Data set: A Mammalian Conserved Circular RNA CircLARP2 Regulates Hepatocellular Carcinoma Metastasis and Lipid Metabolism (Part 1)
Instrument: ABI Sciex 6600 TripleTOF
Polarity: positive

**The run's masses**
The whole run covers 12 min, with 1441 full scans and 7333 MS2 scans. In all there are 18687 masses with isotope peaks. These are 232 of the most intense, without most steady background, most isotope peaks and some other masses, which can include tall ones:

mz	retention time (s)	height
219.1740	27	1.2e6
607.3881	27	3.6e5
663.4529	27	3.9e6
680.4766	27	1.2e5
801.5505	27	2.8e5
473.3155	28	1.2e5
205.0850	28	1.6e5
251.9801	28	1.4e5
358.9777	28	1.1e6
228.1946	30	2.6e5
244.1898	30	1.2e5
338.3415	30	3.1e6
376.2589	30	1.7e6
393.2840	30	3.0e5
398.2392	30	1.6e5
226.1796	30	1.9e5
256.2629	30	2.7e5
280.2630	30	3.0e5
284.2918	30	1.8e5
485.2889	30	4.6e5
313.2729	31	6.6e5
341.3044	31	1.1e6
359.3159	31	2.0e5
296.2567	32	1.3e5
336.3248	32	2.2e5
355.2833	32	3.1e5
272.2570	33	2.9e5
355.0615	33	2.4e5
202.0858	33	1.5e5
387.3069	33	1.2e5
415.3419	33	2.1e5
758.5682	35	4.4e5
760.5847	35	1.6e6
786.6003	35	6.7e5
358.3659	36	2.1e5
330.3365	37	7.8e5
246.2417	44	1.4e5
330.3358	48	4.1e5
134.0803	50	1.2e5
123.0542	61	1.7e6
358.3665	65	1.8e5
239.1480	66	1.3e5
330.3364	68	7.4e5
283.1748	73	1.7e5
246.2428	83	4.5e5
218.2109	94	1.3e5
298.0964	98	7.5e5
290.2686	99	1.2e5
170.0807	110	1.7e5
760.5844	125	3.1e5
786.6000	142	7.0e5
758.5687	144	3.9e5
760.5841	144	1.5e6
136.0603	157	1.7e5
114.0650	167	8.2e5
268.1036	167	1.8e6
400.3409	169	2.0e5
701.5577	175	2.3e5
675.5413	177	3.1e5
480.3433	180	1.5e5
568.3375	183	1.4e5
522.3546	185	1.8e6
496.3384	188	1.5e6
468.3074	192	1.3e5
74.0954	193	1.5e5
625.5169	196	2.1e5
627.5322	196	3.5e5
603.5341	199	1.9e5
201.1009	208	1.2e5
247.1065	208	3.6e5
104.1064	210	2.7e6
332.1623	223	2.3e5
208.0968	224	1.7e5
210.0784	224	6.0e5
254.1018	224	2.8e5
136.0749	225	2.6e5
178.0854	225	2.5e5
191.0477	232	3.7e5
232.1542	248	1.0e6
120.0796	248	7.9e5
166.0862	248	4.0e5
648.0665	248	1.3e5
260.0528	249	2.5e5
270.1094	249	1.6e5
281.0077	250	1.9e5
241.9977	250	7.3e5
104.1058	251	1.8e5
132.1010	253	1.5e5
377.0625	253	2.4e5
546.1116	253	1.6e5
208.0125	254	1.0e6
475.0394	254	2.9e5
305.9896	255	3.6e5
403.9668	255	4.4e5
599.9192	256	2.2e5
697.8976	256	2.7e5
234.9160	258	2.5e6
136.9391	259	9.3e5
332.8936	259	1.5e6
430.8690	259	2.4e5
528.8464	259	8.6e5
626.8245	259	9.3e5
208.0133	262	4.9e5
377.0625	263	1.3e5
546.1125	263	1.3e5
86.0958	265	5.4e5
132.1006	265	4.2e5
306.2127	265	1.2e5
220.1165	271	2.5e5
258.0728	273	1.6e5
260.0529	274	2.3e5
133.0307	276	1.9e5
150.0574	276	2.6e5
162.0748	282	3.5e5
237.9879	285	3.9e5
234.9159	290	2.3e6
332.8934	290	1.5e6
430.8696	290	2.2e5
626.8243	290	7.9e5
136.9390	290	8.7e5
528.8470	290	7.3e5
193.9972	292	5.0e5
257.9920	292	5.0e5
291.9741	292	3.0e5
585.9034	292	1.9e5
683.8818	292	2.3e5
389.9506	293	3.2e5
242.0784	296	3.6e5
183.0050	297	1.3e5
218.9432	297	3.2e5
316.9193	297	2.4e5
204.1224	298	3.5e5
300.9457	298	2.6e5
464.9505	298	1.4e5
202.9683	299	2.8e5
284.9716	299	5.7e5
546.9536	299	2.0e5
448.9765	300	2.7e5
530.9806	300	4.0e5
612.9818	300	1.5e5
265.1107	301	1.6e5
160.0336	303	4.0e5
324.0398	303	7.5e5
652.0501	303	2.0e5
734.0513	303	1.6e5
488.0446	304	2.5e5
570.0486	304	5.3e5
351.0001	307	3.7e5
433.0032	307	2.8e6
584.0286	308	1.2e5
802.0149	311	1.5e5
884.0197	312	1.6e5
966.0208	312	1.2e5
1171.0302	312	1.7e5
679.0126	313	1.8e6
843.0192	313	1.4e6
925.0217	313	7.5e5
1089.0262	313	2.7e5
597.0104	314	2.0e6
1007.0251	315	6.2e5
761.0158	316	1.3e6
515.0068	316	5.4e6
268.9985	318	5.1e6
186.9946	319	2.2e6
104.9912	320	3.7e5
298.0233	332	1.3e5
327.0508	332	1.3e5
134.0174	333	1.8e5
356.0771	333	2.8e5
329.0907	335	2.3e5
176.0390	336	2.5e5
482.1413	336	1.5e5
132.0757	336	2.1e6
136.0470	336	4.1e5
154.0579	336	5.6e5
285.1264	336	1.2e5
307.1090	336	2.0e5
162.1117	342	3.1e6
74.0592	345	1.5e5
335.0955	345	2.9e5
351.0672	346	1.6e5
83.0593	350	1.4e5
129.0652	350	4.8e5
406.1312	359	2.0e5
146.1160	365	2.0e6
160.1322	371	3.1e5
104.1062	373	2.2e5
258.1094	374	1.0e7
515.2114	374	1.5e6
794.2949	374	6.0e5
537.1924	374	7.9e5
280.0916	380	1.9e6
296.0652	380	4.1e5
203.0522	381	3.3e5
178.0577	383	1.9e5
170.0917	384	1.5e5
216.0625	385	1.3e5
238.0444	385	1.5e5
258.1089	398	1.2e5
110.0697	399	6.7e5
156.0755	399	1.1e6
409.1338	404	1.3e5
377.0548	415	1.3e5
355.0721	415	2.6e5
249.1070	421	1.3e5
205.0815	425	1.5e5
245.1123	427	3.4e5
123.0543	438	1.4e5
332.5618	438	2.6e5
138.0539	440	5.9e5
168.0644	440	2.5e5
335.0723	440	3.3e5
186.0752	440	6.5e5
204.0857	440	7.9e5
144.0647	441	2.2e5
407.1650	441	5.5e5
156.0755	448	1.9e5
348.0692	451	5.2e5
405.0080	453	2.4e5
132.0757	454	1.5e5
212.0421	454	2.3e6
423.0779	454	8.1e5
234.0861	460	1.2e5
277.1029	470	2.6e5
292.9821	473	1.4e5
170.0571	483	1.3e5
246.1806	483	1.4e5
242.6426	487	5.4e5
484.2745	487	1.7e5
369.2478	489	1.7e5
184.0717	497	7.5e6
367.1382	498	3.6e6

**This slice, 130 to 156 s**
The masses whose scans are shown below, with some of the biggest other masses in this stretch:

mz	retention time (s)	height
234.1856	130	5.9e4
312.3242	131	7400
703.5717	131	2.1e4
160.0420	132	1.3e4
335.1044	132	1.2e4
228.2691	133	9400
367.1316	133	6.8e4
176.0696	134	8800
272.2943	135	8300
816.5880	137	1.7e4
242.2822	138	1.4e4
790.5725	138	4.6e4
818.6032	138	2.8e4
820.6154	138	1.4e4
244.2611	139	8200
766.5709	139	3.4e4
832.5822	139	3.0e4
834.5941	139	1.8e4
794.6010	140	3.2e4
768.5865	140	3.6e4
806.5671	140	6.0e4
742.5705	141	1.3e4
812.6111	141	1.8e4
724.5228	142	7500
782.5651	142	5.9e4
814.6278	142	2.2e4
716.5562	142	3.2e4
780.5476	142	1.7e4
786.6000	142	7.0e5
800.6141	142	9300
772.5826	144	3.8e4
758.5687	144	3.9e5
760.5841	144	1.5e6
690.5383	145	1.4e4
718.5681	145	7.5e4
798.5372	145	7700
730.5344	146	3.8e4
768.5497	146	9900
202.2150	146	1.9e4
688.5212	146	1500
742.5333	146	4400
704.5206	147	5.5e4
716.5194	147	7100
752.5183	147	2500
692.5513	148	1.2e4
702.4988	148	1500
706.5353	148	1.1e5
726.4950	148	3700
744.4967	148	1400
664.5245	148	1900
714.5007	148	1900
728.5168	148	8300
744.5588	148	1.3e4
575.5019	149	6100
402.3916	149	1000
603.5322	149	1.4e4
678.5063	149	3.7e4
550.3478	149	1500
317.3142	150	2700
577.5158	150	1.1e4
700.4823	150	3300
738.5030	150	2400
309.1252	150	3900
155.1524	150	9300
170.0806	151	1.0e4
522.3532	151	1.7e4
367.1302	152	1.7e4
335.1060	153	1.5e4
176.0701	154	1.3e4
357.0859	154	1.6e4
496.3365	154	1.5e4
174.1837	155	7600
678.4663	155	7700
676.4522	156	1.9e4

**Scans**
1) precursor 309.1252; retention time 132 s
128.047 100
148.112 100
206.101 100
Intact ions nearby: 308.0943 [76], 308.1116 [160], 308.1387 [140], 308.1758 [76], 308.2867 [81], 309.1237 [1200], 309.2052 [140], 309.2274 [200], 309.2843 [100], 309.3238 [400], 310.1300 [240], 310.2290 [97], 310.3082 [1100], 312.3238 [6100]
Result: [M+H]+ of C15H20N2O3S; best candidate, uncertain: benzylpenilloic acid, CC1(C)SC(CNC(=O)Cc2ccccc2)NC1C(=O)O. A better scan would help confirm this. Confidence 0.63.
Annotated peaks: 148.112 C10H14N+; 206.101 C12H16NS+
Ranked candidates for C15H20N2O3S [M+H]+: benzylpenilloic acid, CC1(C)SC(CNC(=O)Cc2ccccc2)NC1C(=O)O 0.63; none of these 0.37

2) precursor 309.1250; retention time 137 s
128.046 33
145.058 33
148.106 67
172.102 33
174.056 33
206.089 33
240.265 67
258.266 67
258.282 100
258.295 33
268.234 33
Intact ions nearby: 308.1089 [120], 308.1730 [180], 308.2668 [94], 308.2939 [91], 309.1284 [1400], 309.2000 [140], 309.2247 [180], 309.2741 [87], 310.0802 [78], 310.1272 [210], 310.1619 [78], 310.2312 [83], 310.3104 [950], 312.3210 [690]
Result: Ion formula probably C15H21N2O3S+. A better scan would help confirm this. Some main peaks are unassigned, so the spectrum may be mixed.

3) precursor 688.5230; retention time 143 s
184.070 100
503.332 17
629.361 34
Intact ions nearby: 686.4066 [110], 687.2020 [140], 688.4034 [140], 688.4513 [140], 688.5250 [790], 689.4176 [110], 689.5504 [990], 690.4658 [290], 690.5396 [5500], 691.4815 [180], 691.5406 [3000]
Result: Ion formula probably C38H75NO7P+. Another ion of the same compound would help confirm this.

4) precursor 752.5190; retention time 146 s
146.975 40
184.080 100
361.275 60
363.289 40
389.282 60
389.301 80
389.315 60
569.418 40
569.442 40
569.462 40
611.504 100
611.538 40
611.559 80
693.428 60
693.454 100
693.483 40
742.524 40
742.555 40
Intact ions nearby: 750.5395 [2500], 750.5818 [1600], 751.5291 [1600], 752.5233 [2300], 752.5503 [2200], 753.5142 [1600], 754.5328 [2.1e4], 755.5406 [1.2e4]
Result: C40H76NNaO8P+; most likely C40H76NO8P as [M+Na]+. No structure assigned. Confidence 0.91. Likely class: Glycerophospholipids. Another ion of the same compound would help confirm this.
Annotated peaks: 361.275 C23H37O3+; 389.301 C23H42NaO3+; 611.538 C39H72NaO3+; 611.559 C38H75O5+

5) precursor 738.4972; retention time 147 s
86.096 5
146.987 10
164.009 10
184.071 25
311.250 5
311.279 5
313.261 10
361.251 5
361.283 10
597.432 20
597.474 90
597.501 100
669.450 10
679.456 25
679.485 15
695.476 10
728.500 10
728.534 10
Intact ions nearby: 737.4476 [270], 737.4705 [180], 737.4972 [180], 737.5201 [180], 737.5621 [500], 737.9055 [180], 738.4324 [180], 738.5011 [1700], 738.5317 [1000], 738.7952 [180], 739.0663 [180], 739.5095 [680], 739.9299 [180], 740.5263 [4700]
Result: Ion formula probably C39H74NNaO8P+. A better scan would help confirm this. Confidence 0.69. The spectrum may be mixed.
Annotated peaks: 86.096 C5H12N+

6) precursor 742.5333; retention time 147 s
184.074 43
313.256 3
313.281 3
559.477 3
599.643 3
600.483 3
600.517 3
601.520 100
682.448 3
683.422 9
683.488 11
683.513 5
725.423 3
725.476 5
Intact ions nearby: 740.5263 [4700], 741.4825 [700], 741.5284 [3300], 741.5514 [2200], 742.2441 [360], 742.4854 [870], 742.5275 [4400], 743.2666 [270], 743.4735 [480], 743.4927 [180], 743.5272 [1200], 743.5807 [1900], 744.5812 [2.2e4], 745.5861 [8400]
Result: The ion is C41H77NO8P+. Confidence 0.95. Likely class: Glycerophospholipids.
Annotated peaks: 601.520 C39H69O4+

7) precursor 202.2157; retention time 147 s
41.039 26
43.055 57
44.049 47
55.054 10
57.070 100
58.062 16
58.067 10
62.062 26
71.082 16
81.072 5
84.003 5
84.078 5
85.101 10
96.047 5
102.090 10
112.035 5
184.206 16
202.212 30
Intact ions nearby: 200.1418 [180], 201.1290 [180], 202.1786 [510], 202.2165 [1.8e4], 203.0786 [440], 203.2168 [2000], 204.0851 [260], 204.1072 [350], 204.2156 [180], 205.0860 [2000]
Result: C12H28NO+; most likely C12H27NO as [M+H]+. No structure assigned. Confidence 0.91. Likely class: Organonitrogen compounds. A better scan would help confirm this.
Annotated peaks: 41.039 C3H5+; 43.055 C3H7+; 44.049 C2H6N+; 55.054 C4H7+; 57.070 C4H9+; 85.101 C6H13+; 184.206 C12H26N+

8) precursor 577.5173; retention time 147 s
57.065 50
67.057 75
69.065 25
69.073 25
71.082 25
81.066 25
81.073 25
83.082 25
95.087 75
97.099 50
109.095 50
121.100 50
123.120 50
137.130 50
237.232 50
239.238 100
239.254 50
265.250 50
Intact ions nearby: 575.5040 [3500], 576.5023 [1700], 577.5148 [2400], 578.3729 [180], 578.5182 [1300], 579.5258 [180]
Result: Ion formula probably C37H69O4+.

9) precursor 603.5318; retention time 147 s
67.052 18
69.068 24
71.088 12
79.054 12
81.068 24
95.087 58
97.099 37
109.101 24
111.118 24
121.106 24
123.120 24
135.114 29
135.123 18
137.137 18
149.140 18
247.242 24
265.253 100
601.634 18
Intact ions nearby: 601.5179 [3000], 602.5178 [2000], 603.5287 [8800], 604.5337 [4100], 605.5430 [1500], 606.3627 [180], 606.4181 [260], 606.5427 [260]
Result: Fragments with one fitting formula: 149.140 C5H17N4O+, 111.118 C8H15+, 95.087 C7H11+, 79.054 C6H7+, 69.068 C5H9+. Formula: undetermined. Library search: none.

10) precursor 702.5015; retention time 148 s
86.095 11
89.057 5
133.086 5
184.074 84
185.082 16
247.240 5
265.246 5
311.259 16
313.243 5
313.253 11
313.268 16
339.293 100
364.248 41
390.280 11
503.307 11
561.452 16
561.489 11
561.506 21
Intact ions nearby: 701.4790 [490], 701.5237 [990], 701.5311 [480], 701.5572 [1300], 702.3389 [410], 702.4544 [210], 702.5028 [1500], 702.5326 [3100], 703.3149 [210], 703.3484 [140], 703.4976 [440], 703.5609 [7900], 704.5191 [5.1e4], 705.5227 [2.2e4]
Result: Ion formula probably C38H73NO8P+. Confidence 0.50. The spectrum may be mixed.
Annotated peaks: 185.082 C9H13O4+; 247.240 C18H31+; 311.259 C19H35O3+; 313.253 C22H33O+; 364.248 C21H34NO4+; 561.452 C35H61O5+; 561.489 C36H65O4+

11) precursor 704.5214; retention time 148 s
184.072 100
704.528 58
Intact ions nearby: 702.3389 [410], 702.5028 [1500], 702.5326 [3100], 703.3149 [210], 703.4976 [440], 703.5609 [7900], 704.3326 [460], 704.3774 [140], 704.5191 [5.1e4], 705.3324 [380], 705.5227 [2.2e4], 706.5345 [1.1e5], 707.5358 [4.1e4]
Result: Lipid PC 30:1 (C38H74NO8P, [M+H]+); chains and positions are not fixed. Confidence 0.98.
Annotated peaks: 184.072 C5H15NO4P+; 704.528 C38H75NO8P+ (precursor)

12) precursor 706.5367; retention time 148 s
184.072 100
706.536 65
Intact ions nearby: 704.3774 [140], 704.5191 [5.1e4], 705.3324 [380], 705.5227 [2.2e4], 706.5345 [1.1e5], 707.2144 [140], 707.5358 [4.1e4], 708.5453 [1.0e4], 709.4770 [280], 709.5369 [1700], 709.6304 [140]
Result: C38H77NO8P+; most likely C38H76NO8P as [M+H]+. No structure assigned. Confidence 0.97. Likely class: Glycerophospholipids.
Annotated peaks: 184.072 C5H15NO4P+; 706.536 C38H77NO8P+ (precursor)

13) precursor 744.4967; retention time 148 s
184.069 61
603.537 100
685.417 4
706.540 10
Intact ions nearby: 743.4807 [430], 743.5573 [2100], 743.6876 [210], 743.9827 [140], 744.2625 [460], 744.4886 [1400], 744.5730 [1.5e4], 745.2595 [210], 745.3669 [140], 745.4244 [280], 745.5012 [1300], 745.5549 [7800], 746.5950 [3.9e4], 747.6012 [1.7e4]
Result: Ion formula probably C38H76KNO8P+. Another ion of the same compound would help confirm this. Confidence 0.51.

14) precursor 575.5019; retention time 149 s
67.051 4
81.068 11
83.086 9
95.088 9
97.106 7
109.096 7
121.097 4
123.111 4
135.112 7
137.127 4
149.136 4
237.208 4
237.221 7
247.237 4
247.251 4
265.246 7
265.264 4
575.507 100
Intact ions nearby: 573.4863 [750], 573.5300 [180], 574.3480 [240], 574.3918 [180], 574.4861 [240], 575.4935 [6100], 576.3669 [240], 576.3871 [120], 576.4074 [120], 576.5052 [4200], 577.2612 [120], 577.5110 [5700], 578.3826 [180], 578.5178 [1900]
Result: Ion formula probably C37H67O4+.

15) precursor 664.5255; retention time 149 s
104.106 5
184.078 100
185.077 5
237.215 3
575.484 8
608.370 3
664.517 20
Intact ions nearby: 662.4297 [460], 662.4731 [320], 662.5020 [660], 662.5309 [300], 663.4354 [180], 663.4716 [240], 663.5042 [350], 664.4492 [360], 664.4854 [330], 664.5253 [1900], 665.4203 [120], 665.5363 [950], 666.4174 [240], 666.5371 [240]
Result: The ion is C36H75NO7P+. A better scan would help confirm this. Some main peaks are unassigned, so the spectrum may be mixed.

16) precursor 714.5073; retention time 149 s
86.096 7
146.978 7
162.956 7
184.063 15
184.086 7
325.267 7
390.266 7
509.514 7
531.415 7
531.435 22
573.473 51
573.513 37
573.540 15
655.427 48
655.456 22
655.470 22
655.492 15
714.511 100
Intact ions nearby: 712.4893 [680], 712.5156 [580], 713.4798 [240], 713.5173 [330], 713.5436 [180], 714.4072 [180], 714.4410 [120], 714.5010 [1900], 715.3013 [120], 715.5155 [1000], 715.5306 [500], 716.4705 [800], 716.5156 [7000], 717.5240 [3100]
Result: Ion formula probably C39H73NO8P+. A better scan would help confirm this. Confidence 0.73.
Annotated peaks: 86.096 C5H12N+; 390.266 C23H36NO4+; 655.427 C36H64O8P+; 655.470 C37H68O7P+; 714.511 C39H73NO8P+ (precursor)

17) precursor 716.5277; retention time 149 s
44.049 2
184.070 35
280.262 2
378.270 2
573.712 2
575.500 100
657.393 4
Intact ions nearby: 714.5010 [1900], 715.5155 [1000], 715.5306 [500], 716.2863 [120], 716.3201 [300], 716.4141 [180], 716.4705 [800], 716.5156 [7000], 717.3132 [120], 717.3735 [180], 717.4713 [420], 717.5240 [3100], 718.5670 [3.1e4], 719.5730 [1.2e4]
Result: Ion formula probably C39H75NO8P+. Confidence 0.87. Likely class: Glycerophospholipids. A better scan would help confirm this.
Annotated peaks: 575.500 C37H67O4+

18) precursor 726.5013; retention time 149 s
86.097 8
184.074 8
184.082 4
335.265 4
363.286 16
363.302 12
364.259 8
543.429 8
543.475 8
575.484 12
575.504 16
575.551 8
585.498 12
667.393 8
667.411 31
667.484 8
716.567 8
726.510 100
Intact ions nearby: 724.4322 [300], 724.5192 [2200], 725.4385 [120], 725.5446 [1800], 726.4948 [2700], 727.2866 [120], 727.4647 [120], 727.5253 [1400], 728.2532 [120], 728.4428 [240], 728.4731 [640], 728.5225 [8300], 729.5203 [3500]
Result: Ion formula probably C38H74NNaO8P+. Confidence 0.75. Likely class: Glycerophospholipids. A better scan would help confirm this.
Annotated peaks: 86.097 C5H12N+; 726.510 C38H74NNaO8P+ (precursor)

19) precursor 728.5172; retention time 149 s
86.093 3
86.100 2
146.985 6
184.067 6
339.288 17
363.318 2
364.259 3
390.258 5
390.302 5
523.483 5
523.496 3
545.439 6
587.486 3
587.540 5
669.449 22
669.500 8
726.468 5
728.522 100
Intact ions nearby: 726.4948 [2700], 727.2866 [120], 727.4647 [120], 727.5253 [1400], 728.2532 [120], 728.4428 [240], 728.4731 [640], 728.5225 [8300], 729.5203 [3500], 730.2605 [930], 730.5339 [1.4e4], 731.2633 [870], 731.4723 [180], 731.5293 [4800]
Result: Appears at about the same time as scan 12, and the two masses fit one molecule, C38H76NO8P, as [M+H]+ there and [M+Na]+ here. From this scan alone: C40H75NO8P+; most likely C40H74NO8P as [M+H]+. No structure assigned. A better scan would help confirm this. Confidence 0.71.
Annotated peaks: 146.985 C4H4O4P+; 339.288 C21H39O3+; 364.259 C18H39NO4P+; 390.302 C24H40NO3+; 523.483 C37H63O+; 587.540 C39H71O3+; 669.449 C37H66O8P+; 728.522 C40H75NO8P+ (precursor)

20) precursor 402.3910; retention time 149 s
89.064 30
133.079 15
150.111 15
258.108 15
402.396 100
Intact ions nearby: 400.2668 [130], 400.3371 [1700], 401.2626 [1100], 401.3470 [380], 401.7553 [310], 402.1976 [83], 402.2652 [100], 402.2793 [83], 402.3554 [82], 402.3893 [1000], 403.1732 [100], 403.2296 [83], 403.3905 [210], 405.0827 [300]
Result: The ion is C24H52NO3+. A better scan would help confirm this.

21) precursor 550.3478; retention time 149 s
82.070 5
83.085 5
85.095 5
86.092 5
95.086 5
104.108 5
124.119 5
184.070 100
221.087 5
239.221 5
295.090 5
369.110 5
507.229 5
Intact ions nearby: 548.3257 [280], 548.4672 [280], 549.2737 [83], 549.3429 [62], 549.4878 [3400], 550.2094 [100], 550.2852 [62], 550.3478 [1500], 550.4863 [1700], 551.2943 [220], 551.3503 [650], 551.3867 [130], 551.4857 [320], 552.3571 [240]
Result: Ion formula probably C27H53NO8P+. Another ion of the same compound would help confirm this. The spectrum may be mixed.

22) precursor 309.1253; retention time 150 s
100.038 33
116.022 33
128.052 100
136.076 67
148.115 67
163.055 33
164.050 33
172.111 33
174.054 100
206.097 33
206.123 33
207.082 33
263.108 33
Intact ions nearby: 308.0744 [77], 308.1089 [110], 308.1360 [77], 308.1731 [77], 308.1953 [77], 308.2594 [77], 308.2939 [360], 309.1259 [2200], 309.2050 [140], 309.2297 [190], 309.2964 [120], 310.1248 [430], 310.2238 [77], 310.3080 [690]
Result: [M+H]+ of C15H20N2O3S; best candidate, uncertain: benzylpenilloic acid, CC1(C)SC(CNC(=O)Cc2ccccc2)NC1C(=O)O. Confidence 0.64.
Annotated peaks: 100.038 C4H6NO2+; 128.052 C6H10NS+; 136.076 C8H10NO+; 163.055 C13H7+; 172.111 C12H14N+; 174.054 C10H8NO2+; 206.097 C15H12N+; 207.082 C12H15OS+
Ranked candidates for C15H20N2O3S [M+H]+: benzylpenilloic acid, CC1(C)SC(CNC(=O)Cc2ccccc2)NC1C(=O)O 0.64; none of these 0.36

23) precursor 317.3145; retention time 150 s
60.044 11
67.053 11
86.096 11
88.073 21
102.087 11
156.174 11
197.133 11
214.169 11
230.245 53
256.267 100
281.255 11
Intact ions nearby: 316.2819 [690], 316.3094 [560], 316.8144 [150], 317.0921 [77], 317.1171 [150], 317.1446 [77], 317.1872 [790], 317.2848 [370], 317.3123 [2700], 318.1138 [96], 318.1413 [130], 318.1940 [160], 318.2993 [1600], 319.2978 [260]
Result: Fragments with one fitting formula: 156.174 C10H22N+, 86.096 C5H12N+, 60.044 C2H6NO+. Formula: undetermined. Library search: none.

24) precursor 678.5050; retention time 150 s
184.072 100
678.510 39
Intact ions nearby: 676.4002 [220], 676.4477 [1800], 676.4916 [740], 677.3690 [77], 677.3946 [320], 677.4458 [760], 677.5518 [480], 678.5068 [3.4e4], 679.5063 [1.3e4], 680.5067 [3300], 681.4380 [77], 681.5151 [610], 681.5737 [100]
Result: C36H73NO8P+; most likely C36H72NO8P as [M+H]+. No structure assigned. Confidence 0.85. Likely class: Glycerophospholipids. A better scan would help confirm this.
Annotated peaks: 184.072 C5H15NO4P+; 678.510 C36H73NO8P+ (precursor)

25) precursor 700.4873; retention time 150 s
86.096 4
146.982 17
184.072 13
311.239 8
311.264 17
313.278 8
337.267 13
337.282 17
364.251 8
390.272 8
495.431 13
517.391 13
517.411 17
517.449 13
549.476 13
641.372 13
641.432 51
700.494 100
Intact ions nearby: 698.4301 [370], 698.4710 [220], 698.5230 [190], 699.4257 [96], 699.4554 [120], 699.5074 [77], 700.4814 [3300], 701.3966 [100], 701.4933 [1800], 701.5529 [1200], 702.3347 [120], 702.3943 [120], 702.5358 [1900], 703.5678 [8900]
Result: Ion formula probably C36H72NNaO8P+. Confidence 0.69. Likely class: Glycerophospholipids. A better scan would help confirm this.
Annotated peaks: 86.096 C5H12N+; 146.982 C2H5NaO4P+; 311.239 C22H31O+; 390.272 C18H42NNaO4P+; 700.494 C36H72NNaO8P+ (precursor)

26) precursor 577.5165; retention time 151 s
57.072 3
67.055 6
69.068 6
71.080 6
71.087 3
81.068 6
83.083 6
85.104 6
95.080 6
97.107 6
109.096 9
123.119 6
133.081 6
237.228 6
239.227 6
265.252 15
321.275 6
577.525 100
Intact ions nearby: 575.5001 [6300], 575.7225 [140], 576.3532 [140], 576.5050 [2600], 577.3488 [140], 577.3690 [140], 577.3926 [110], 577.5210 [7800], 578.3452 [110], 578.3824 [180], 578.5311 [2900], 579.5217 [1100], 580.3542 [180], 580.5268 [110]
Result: Fragments with one fitting formula: 71.087 C5H11+, 67.055 C5H7+. Formula: undetermined. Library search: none.

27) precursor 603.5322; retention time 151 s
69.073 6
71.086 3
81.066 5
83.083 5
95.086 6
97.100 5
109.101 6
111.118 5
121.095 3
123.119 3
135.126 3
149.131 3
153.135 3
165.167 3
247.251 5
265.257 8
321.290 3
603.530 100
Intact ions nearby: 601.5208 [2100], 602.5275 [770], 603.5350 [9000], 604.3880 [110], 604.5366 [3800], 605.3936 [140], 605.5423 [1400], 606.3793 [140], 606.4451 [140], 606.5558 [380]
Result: The ion is C39H71O4+. A better scan would help confirm this.

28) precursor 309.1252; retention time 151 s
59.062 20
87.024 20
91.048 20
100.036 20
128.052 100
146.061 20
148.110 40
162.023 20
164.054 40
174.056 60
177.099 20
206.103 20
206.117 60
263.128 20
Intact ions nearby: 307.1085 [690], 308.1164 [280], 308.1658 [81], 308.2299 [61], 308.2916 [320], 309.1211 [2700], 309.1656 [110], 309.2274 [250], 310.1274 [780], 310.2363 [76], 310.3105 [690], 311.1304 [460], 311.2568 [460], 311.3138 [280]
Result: [M+H]+ of C15H20N2O3S, probably benzylpenilloic acid, CC1(C)SC(CNC(=O)Cc2ccccc2)NC1C(=O)O. Confidence 0.73. Likely class: Carboxylic acids and derivatives. A better scan would help confirm this.
Annotated peaks: 128.052 C6H10NS+; 162.023 C5H8NO3S+; 164.054 C9H10NS+; 206.117 C12H16NO2+
Ranked candidates for C15H20N2O3S [M+H]+: benzylpenilloic acid, CC1(C)SC(CNC(=O)Cc2ccccc2)NC1C(=O)O 0.73; none of these 0.27

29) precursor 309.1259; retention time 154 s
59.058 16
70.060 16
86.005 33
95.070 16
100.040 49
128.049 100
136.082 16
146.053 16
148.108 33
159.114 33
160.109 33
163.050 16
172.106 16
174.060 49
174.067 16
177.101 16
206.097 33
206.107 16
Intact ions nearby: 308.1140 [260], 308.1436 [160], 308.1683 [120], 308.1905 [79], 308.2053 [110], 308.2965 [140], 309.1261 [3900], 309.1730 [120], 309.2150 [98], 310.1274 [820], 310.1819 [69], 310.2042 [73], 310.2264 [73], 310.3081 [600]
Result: [M+H]+ of C15H20N2O3S; best candidate, uncertain: benzylpenilloic acid, CC1(C)SC(CNC(=O)Cc2ccccc2)NC1C(=O)O. A better scan would help confirm this. Confidence 0.53.
Annotated peaks: 86.005 C3H4NS+; 100.040 C4H6NO2+; 128.049 C9H6N+; 159.114 C7H15N2O2+; 163.050 C8H7N2O2+; 177.101 C10H13N2O+; 206.097 C15H12N+
Ranked candidates for C15H20N2O3S [M+H]+: benzylpenilloic acid, CC1(C)SC(CNC(=O)Cc2ccccc2)NC1C(=O)O 0.53; none of these 0.47

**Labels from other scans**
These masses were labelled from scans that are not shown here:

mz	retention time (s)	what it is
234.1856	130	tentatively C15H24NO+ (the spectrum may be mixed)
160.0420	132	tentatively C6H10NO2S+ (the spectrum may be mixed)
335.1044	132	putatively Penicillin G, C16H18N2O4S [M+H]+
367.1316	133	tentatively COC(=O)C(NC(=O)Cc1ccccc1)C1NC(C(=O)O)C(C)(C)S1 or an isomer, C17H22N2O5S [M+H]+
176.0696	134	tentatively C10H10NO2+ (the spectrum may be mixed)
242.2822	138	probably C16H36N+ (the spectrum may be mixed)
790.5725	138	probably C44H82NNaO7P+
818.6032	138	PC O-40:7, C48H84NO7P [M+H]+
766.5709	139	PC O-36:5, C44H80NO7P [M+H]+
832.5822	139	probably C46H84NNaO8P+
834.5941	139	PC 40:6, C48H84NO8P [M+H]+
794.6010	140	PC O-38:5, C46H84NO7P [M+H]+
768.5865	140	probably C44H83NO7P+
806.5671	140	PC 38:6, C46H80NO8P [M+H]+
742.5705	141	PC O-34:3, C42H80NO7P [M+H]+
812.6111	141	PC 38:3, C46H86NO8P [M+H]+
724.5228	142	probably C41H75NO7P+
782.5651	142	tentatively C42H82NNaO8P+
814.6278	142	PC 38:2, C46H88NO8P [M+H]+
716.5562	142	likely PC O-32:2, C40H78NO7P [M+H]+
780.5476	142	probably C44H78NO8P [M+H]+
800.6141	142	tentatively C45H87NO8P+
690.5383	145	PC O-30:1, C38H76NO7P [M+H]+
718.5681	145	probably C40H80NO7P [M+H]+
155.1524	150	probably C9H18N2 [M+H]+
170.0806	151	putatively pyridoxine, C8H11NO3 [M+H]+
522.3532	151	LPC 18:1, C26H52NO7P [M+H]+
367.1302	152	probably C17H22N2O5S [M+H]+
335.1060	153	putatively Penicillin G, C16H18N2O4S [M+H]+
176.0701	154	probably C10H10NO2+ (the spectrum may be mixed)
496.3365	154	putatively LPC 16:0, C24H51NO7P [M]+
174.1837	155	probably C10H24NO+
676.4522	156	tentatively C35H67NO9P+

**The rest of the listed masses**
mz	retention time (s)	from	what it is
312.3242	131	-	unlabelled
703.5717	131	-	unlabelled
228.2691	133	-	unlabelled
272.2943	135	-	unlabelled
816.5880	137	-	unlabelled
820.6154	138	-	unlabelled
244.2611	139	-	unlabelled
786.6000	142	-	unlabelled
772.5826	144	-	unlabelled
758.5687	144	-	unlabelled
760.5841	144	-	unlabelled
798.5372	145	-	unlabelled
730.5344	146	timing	probably [M+H]+ of the molecule that gives 752.5183 (C40H76NO8P)
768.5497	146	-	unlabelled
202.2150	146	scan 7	probably C12H27NO [M+H]+
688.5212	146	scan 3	tentatively C38H75NO7P+
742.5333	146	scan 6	C41H77NO8P+
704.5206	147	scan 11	PC 30:1, C38H74NO8P [M+H]+
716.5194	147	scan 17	tentatively C39H75NO8P+
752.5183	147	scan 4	probably C40H76NO8P [M+Na]+
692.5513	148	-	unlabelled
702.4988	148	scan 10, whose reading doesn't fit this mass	unlabelled
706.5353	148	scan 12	probably C38H76NO8P [M+H]+
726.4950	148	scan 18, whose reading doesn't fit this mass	unlabelled
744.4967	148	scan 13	tentatively C38H76KNO8P+
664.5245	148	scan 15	probably C36H75NO7P+ (the spectrum may be mixed)
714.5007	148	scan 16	tentatively C39H73NO8P+
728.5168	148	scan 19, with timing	probably C40H74NO8P [M+H]+, though it may just be [M+Na]+ of the molecule that gives 706.5353 (C38H76NO8P)
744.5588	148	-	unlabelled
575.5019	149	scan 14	tentatively C37H67O4+
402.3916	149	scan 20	probably C24H52NO3+
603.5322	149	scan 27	probably C39H71O4+
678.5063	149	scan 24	probably C36H72NO8P [M+H]+
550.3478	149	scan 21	tentatively C27H53NO8P+ (the spectrum may be mixed)
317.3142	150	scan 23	unlabelled
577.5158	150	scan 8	tentatively C37H69O4+
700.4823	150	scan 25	tentatively C36H72NNaO8P+
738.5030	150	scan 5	tentatively C39H74NNaO8P+ (the spectrum may be mixed)
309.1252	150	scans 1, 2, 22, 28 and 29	likely benzylpenilloic acid, C15H20N2O3S [M+H]+
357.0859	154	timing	probably [M+Na]+ of the molecule that gives 335.1060 (putatively Penicillin G)
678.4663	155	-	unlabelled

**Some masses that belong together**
- At 147 s, 2 masses probably come from one molecule, C40H76NO8P: 752.5183 [M+Na]+ and 730.5344 [M+H]+.
- At 153 s, 2 masses probably come from one molecule, putatively Penicillin G (C16H18N2O4S): 335.1060 [M+H]+ and 357.0859 [M+Na]+.